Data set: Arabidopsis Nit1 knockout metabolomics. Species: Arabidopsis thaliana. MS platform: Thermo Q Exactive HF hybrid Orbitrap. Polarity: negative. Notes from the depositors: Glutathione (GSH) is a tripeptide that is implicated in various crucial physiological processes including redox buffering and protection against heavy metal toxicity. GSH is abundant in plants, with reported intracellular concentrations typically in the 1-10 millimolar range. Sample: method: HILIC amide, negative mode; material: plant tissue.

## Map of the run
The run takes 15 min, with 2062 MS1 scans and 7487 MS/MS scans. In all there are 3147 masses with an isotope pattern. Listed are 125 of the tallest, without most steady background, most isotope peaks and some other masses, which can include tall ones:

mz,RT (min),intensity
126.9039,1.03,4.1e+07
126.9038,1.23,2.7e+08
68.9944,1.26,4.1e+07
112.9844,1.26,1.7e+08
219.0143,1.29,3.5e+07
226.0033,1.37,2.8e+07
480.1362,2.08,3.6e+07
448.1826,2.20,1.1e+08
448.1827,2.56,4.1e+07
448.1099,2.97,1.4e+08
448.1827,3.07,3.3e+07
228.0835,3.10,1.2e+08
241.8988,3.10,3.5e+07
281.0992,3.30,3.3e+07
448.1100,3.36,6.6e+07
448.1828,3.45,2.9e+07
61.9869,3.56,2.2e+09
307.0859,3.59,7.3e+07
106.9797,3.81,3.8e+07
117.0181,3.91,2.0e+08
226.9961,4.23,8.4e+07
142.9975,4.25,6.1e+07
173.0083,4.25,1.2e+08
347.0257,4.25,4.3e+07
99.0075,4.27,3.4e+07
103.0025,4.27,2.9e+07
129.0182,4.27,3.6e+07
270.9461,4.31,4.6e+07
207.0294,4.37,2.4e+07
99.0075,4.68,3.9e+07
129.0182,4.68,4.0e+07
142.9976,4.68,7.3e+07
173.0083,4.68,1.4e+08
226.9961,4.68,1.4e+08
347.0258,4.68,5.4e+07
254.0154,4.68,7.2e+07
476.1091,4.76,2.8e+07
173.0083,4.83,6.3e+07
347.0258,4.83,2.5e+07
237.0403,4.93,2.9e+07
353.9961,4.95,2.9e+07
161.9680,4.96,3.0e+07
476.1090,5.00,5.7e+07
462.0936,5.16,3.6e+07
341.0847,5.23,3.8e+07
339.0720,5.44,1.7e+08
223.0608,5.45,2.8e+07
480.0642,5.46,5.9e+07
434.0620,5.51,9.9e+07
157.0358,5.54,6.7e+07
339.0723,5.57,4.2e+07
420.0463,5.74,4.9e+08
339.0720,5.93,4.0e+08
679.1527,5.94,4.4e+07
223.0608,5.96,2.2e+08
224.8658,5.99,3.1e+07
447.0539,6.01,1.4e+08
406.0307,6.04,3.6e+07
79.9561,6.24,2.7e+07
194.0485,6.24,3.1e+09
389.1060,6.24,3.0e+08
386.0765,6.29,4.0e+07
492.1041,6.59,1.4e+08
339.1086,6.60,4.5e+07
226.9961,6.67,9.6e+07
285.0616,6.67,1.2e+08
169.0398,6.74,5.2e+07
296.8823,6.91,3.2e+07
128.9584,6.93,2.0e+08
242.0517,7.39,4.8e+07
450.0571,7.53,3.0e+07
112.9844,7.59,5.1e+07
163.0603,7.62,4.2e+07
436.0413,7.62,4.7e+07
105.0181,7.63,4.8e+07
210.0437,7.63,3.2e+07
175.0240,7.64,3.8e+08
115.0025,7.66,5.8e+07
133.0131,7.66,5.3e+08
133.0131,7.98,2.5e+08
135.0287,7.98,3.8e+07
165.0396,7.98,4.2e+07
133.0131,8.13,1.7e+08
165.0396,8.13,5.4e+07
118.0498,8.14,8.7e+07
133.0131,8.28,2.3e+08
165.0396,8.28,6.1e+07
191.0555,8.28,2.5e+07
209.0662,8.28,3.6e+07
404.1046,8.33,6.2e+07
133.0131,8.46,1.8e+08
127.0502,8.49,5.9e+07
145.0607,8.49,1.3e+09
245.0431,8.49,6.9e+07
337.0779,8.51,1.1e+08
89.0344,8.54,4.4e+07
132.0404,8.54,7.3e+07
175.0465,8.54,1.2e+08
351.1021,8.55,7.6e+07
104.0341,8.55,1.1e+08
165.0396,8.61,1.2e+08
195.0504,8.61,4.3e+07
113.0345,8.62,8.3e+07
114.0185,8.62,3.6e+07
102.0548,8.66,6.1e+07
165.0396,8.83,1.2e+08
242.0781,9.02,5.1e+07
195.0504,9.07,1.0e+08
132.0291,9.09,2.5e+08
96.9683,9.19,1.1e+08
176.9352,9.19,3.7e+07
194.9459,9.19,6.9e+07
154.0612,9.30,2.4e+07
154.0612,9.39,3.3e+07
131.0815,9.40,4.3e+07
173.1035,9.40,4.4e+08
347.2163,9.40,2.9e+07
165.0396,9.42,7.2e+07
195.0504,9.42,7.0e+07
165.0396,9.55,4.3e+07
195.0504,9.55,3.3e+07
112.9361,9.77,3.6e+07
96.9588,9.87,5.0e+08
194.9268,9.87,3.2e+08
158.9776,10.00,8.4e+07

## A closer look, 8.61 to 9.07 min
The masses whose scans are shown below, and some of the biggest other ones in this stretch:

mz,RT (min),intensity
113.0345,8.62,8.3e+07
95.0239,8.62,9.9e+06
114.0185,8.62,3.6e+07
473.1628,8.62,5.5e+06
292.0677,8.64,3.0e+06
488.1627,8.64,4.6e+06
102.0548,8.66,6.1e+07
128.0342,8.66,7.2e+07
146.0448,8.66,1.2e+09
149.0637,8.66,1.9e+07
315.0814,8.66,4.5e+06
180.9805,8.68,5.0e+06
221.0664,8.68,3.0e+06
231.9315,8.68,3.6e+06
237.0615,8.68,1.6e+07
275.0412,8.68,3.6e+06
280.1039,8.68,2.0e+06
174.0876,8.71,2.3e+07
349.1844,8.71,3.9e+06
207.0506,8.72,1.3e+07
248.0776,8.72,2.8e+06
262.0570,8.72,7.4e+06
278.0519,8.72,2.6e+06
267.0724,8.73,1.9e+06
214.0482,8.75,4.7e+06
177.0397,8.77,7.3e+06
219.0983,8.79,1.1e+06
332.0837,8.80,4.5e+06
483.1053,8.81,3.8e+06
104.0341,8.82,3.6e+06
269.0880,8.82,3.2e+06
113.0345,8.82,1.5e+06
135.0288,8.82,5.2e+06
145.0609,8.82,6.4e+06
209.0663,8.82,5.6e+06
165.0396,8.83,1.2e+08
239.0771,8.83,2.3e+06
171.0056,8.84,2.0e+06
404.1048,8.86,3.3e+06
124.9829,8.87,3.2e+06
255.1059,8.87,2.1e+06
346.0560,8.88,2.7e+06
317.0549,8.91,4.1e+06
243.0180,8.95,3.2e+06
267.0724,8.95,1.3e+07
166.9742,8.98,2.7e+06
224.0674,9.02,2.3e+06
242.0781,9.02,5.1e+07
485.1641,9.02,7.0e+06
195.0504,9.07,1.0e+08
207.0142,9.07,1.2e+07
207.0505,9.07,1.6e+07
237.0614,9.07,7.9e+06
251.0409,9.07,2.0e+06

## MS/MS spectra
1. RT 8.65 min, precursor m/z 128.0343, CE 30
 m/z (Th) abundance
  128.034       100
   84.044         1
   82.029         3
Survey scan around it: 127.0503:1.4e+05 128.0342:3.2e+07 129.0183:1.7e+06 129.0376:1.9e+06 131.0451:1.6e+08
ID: The ion is C5H6NO3-. Class: Carboxylic acids and derivatives.
Peak assignments:
- 82.029 C4H4NO-
- 84.044 C4H6NO-
- 128.034 precursor

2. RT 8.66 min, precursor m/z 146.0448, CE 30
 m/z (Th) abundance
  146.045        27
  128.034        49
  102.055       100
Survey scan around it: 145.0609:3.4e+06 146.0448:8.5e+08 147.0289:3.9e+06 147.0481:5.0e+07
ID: The ion is C5H8NO4-. Class: Carboxylic acids and derivatives.
Peak assignments:
- 102.055 C4H8NO2-
- 128.034 C5H6NO3-
- 146.045 precursor

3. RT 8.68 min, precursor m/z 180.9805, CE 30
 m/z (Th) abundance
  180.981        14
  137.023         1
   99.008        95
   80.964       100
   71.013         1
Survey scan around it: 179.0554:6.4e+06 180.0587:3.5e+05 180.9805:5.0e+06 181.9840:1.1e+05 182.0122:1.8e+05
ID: The ion is C4H5O6S-.
Peak assignments:
- 80.964 HO3S-
- 99.008 C4H3O3-
- 180.981 precursor

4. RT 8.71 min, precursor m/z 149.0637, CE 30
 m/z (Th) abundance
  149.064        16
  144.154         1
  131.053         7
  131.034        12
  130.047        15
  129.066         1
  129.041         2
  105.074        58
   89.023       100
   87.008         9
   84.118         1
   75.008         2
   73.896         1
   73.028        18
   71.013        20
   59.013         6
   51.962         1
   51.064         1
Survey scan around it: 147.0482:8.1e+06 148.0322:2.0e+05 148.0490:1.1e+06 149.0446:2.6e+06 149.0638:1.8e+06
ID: Losses from the precursor: CO2 to 105.074. Low-mass fragments fit 73.028 C3H5O2-, 59.013 C2H3O2-. The spectrum may be mixed.

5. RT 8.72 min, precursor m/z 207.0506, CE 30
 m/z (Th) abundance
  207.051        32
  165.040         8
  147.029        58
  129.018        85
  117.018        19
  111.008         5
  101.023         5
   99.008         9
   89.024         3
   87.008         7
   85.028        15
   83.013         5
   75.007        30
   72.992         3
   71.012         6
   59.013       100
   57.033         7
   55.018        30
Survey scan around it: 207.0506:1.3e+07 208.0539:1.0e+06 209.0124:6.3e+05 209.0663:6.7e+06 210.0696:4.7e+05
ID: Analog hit: Ribono-1,4-lactone | O=C1OC(CO)C(O)C1O | [M+HCOO]- | delta +14.0157 | +CH2. Ion C7H11O7-, neutral C6H10O5. Probably one more CH2 (methylated form or homolog); the site is not known. The formula is firmer than the structure.
Peak assignments:
- 57.033 C3H5O-
- 59.013 C2H3O2-
- 71.012 C3H3O2-
- 75.007 C2H3O3-
- 83.013 C4H3O2-
- 85.028 C4H5O2-
- 89.024 C3H5O3-
- 99.008 C4H3O3-
- 101.023 C4H5O3-
- 111.008 C5H3O3-
- 129.018 C5H5O4-
- 147.029 C5H7O5-
- 207.051 precursor

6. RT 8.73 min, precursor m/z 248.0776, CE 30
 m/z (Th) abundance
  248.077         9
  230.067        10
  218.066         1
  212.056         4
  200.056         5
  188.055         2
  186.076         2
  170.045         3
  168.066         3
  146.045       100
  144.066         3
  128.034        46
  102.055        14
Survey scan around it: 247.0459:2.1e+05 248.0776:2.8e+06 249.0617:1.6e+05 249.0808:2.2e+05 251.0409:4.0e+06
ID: Ion C9H14NO7-, likely [M-H]- of C9H15NO7; structure open. Class: Carboxylic acids and derivatives.
Chance of each structure for C9H15NO7 [M-H]-:
- O=C(O)CCC(NC(=O)CC(O)CO)C(=O)O (in silico): 19%
- not listed: 81%
Peak assignments:
- 102.055 C4H8NO2-
- 128.034 C5H6NO3-
- 146.045 C5H8NO4-
- 200.056 C8H10NO5-
- 230.067 C9H12NO6-
- 248.077 precursor

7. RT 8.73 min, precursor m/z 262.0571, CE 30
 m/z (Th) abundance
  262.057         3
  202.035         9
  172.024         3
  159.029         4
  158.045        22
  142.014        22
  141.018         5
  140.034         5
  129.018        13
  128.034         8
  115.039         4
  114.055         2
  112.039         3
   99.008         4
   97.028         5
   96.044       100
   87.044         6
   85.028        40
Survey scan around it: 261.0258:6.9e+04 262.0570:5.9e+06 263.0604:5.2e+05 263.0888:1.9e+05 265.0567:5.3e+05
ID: Ion C9H12NO8-, likely [M-H]- of C9H13NO8; structure open.
Chance of each structure for C9H13NO8 [M-H]-:
- Ascorbalamic acid, O=C(O)C1CC(O)(C2(O)OCC(O)C2O)C(=O)N1: 27%
- O=C1NC(=O)C(C2OC(CO)C(O)C(O)C2O)O1: 5%
- not listed: 68%
Peak assignments:
- 85.028 C4H5O2-
- 87.044 C4H7O2-
- 96.044 C5H6NO-
- 97.028 C5H5O2-
- 115.039 C5H7O3-
- 128.034 C5H6NO3-
- 129.018 C5H5O4-
- 140.034 C6H6NO3-
- 141.018 C6H5O4-
- 142.014 C5H4NO4-
- 158.045 C6H8NO4-
- 202.035 C7H8NO6-
- 262.057 precursor

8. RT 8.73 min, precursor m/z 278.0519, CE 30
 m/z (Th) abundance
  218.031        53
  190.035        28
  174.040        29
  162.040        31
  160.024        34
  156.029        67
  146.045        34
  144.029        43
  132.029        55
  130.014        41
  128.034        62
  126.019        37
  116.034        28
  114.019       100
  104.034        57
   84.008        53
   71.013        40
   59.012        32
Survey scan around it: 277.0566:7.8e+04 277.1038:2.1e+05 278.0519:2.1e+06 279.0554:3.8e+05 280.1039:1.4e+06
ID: The ion is C9H12NO9-. Class: Carboxylic acids and derivatives.
Peak assignments:
- 59.012 C2H3O2-
- 71.013 C3H3O2-
- 84.008 C3H2NO2-
- 104.034 C3H6NO3-
- 114.019 C4H4NO3-
- 116.034 C4H6NO3-
- 126.019 C5H4NO3-
- 128.034 C5H6NO3-
- 130.014 C4H4NO4-
- 132.029 C4H6NO4-
- 144.029 C5H6NO4-
- 146.045 C5H8NO4-
- 156.029 C6H6NO4-
- 160.024 C5H6NO5-
- 162.040 C5H8NO5-
- 174.040 C6H8NO5-
- 190.035 C6H8NO6-

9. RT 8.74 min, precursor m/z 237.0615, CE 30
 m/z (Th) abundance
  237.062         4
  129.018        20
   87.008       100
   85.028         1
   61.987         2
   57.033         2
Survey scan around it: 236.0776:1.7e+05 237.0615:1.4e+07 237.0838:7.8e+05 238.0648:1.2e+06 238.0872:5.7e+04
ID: The ion is C8H13O8-.
Peak assignments:
- 87.008 C3H3O3-
- 129.018 C5H5O4-
- 237.062 precursor

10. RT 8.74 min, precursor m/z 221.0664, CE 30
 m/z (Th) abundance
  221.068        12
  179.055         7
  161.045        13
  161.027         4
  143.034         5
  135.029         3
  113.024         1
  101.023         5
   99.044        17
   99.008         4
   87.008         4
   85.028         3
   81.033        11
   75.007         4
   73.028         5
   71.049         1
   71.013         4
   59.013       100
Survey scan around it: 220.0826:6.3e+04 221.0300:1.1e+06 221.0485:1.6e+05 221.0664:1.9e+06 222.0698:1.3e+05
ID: The ion is C8H13O7-.
Peak assignments:
- 59.013 C2H3O2-
- 71.013 C3H3O2-
- 73.028 C3H5O2-
- 75.007 C2H3O3-
- 81.033 C5H5O-
- 99.044 C5H7O2-
- 101.023 C4H5O3-
- 143.034 C6H7O4-
- 161.045 C6H9O5-
- 179.055 C6H11O6-

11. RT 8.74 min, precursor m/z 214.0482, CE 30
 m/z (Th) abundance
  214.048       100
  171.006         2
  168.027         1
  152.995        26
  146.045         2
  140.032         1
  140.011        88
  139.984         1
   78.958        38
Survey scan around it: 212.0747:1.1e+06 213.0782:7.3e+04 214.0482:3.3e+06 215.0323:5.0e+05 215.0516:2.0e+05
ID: The ion is C5H13NO6P-. Class: Glycerophospholipids.
Peak assignments:
- 78.958 O3P-
- 140.011 C2H7NO4P-
- 152.995 C3H6O5P-
- 214.048 precursor

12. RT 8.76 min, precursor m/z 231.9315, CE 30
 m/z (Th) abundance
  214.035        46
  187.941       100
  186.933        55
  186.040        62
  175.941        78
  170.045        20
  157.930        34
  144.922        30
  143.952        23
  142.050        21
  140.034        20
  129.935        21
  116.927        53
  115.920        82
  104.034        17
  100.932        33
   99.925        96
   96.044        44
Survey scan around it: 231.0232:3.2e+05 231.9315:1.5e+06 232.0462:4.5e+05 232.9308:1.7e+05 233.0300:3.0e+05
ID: Likely inorganic or metal-containing ion.

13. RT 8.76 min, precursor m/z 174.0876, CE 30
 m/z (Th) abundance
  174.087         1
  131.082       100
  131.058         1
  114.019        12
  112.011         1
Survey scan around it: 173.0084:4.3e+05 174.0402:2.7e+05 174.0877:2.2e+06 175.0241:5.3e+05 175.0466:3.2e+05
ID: [M-H]- of C6H13N3O3, probably Citrulline, NC(=O)NCCCC(N)C(=O)O. Class: Carboxylic acids and derivatives.
Chance of each structure for C6H13N3O3 [M-H]-:
- Citrulline, NC(=O)NCCCC(N)C(=O)O: 78%
- not listed: 22%
Peak assignments:
- 114.019 C4H4NO3-
- 131.082 C5H11N2O2-
- 174.087 precursor

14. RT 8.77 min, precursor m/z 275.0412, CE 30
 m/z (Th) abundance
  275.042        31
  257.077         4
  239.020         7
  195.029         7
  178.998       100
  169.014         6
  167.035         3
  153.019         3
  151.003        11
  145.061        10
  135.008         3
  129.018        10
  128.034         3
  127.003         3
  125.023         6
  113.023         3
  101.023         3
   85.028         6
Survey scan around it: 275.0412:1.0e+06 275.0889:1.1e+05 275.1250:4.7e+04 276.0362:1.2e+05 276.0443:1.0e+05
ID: Ion formula probably C10H11O9-.
Peak assignments:
- 85.028 C4H5O2-
- 125.023 C6H5O3-
- 129.018 C5H5O4-
- 169.014 C7H5O5-
- 195.029 C9H7O5-

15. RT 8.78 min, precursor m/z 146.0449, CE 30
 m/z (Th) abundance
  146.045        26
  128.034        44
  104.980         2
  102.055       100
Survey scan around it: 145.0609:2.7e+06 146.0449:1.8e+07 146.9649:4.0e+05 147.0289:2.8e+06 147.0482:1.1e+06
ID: The ion is C5H8NO4-. A better scan would help confirm this.
Peak assignments:
- 102.055 C4H8NO2-
- 128.034 C5H6NO3-
- 146.045 precursor

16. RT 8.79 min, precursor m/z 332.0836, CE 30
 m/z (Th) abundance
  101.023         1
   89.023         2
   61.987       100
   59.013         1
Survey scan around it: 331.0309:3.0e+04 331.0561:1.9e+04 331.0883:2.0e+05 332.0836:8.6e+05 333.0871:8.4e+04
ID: The ion is C9H18NO12-.

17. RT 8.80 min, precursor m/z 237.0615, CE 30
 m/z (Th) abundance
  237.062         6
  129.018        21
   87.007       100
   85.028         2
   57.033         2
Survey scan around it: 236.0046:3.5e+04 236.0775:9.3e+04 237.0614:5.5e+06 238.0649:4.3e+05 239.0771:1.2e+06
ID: Tentatively O=C(O)C(=O)CC(O)C(O)C(O)C(O)CO (C8H14O8, [M-H]-).
Chance of each structure for C8H14O8 [M-H]-:
- O=C(O)C(=O)CC(O)C(O)C(O)C(O)CO: 52%
- 3-Deoxy-manno-oct-2-ulosonic acid, O=C(O)C1(O)CC(O)C(O)C(C(O)CO)O1: 26%
- not listed: 22%
Peak assignments:
- 87.007 C3H3O3-
- 129.018 C5H5O4-
- 237.062 precursor

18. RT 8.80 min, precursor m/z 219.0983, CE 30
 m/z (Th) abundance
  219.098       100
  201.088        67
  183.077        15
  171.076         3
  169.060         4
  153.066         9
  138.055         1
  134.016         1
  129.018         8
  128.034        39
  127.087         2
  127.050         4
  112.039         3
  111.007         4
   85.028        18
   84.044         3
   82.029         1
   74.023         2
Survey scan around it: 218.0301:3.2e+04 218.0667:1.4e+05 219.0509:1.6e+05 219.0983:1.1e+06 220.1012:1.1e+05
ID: Ion C8H15N2O5-, likely [M-H]- of C8H16N2O5; structure open. Class: Carboxylic acids and derivatives.
Chance of each structure for C8H16N2O5 [M-H]-:
- NC(CCC(=O)NC(CO)CO)C(=O)O (in silico): 12%
- NC(CCC(=O)O)C(=O)NC(CO)CO: 6%
- CC(NC(=O)CCC(N)C(=O)O)C(O)O (in silico): 3%
- not listed: 79%
Peak assignments:
- 85.028 C4H5O2-
- 111.007 C5H3O3-
- 112.039 C5H6NO2-
- 127.050 C5H7N2O2-
- 128.034 C5H6NO3-
- 129.018 C5H5O4-
- 153.066 C7H9N2O2-
- 169.060 C7H9N2O3-
- 171.076 C7H11N2O3-
- 183.077 C8H11N2O3-
- 201.088 C8H13N2O4-
- 219.098 precursor

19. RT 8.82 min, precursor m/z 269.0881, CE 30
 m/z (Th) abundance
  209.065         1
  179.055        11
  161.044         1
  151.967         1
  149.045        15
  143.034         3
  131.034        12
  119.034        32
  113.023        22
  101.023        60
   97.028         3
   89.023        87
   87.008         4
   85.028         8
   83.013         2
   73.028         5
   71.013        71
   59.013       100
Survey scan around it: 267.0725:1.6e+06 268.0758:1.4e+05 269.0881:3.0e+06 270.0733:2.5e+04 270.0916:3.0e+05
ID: Level 3: related to the [M-H]- ion of Perseitol, OCC(O)C(O)C(O)C(O)C(O)CO, with +C2H2O2 (+58.0055 Da). Formula C9H18O9, [M-H]-. The link is tentative.
Peak assignments:
- 59.013 C2H3O2-
- 71.013 C3H3O2-
- 73.028 C3H5O2-
- 83.013 C4H3O2-
- 85.028 C4H5O2-
- 87.008 C3H3O3-
- 89.023 C3H5O3-
- 97.028 C5H5O2-
- 101.023 C4H5O3-
- 113.023 C5H5O3-
- 119.034 C4H7O4-
- 131.034 C5H7O4-
- 143.034 C6H7O4-
- 149.045 C5H9O5-
- 161.044 C6H9O5-
- 179.055 C6H11O6-
- 209.065 C7H13O7-

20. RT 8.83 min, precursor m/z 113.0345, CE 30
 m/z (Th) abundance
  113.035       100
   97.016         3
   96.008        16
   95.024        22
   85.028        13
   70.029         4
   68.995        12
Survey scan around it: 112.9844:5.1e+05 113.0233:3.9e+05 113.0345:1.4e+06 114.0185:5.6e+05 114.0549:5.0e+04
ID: Losses from the precursor: NH3 to 96.008, H2O to 95.024, HNCO to 70.029. Low-mass fragments fit 70.029 C3H4NO-.

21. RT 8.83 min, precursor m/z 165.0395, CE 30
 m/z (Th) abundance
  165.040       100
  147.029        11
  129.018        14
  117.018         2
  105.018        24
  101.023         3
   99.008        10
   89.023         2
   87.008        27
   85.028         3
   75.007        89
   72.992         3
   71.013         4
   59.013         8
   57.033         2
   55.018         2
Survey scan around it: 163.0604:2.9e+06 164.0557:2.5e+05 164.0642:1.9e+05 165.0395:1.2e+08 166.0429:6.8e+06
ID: The ion is C5H9O6-. Class: Organooxygen compounds.
Peak assignments:
- 59.013 C2H3O2-
- 71.013 C3H3O2-
- 75.007 C2H3O3-
- 87.008 C3H3O3-
- 99.008 C4H3O3-
- 105.018 C3H5O4-
- 129.018 C5H5O4-
- 147.029 C5H7O5-
- 165.040 precursor

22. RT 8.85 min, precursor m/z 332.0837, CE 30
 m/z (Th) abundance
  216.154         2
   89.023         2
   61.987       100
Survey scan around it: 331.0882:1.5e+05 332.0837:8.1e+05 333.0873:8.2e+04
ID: Comes out with scan 19, and the two masses fit one molecule, C9H18O9, as [M-H]- there and [M+NO3]- here. So this ion is probably C9H18NO12-.

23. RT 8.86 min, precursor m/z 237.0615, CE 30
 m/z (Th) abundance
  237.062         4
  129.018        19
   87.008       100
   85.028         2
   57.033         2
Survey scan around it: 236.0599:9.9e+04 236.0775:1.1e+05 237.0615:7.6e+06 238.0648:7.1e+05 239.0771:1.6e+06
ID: Tentatively O=C(O)C(=O)CC(O)C(O)C(O)C(O)CO (C8H14O8, [M-H]-).
Chance of each structure for C8H14O8 [M-H]-:
- O=C(O)C(=O)CC(O)C(O)C(O)C(O)CO: 52%
- 3-Deoxy-manno-oct-2-ulosonic acid, O=C(O)C1(O)CC(O)C(O)C(C(O)CO)O1: 26%
- not listed: 22%
Peak assignments:
- 87.008 C3H3O3-
- 129.018 C5H5O4-
- 237.062 precursor

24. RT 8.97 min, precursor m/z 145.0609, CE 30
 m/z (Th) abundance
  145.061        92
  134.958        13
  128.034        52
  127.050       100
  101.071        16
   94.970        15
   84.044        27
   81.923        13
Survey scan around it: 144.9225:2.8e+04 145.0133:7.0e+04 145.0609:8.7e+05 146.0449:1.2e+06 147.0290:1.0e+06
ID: Ion C5H9N2O3-, likely [M-H]- of C5H10N2O3; structure open.
Chance of each structure for C5H10N2O3 [M-H]-:
- Glutamine, NC(=O)CCC(N)C(=O)O: 25%
- Ala-gly, CC(N)C(=O)NCC(=O)O: 8%
- not listed: 67%
Peak assignments:
- 84.044 C4H6NO-
- 101.071 C4H9N2O-
- 127.050 C5H7N2O2-
- 128.034 C5H6NO3-
- 145.061 precursor

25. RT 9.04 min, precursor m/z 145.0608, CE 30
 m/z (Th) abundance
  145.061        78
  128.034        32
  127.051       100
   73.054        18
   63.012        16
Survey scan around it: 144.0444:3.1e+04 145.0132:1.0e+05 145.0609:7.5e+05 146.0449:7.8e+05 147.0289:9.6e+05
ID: Ion C5H9N2O3-, likely [M-H]- of C5H10N2O3; structure open.
Chance of each structure for C5H10N2O3 [M-H]-:
- Glutamine, NC(=O)CCC(N)C(=O)O: 47%
- Isoglutamine, NC(=O)C(N)CCC(=O)O: 4%
- not listed: 49%
Peak assignments:
- 127.051 C5H7N2O2-
- 128.034 C5H6NO3-
- 145.061 precursor

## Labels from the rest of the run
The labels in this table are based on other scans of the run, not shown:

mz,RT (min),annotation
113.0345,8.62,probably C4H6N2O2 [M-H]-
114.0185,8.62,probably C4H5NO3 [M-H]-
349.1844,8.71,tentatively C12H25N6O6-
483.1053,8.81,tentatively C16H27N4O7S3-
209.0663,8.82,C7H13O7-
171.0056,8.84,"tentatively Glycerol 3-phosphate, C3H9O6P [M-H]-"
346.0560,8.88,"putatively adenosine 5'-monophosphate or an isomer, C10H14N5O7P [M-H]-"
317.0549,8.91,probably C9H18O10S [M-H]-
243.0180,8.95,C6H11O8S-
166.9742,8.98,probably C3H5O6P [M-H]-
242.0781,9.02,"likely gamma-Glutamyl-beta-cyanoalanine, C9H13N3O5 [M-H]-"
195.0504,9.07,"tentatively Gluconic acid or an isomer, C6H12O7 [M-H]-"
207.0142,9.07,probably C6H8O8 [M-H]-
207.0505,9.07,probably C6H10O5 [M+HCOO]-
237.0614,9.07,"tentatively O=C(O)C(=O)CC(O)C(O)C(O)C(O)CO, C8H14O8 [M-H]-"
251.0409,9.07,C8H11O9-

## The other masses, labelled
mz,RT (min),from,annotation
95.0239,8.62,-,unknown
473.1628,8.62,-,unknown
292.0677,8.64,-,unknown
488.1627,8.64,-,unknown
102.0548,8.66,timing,probably an in-source fragment of the molecule that gives 146.0448 (C5H8NO4-)
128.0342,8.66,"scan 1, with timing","C5H6NO3-, probably an in-source fragment of the molecule that gives 146.0448 (C5H8NO4-)"
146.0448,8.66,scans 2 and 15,C5H8NO4-
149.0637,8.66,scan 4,unknown
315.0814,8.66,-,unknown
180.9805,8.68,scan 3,C4H5O6S-
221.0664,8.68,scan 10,C8H13O7-
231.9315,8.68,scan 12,probably an inorganic or metal-containing ion
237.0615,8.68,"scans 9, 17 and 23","tentatively O=C(O)C(=O)CC(O)C(O)C(O)C(O)CO, C8H14O8 [M-H]-"
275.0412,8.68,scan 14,tentatively C10H11O9-
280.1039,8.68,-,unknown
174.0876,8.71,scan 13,"likely Citrulline, C6H13N3O3 [M-H]-"
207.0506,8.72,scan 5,probably C6H10O5 [M+HCOO]-
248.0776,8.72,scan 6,probably C9H15NO7 [M-H]-
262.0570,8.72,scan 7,probably C9H13NO8 [M-H]-
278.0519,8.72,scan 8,C9H12NO9-
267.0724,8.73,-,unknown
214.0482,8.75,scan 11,C5H13NO6P-
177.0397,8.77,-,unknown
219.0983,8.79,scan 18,probably C8H16N2O5 [M-H]-
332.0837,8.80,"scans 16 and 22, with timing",probably [M+NO3]- of the molecule that gives 269.0880 (C9H18O9)
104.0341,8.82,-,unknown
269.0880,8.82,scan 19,probably C9H18O9 [M-H]-
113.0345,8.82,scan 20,unknown
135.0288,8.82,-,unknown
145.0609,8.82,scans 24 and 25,probably C5H10N2O3 [M-H]-
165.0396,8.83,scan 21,C5H9O6-
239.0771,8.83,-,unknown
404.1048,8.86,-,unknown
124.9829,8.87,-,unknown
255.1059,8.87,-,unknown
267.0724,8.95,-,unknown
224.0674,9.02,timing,probably [M-H-H2O]- of the molecule that gives 242.0781 (likely gamma-Glutamyl-beta-cyanoalanine)
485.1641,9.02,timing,probably [2M-H]- of the molecule that gives 242.0781 (likely gamma-Glutamyl-beta-cyanoalanine)

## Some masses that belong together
- At 8.82 min, 2 masses probably come from one molecule, C9H18O9: 269.0880 [M-H]- and 332.0837 [M+NO3]-.
- At 9.02 min, 3 masses probably come from one molecule, likely gamma-Glutamyl-beta-cyanoalanine (C9H13N3O5): 242.0781 [M-H]-, 224.0674 [M-H-H2O]- and 485.1641 [2M-H]-.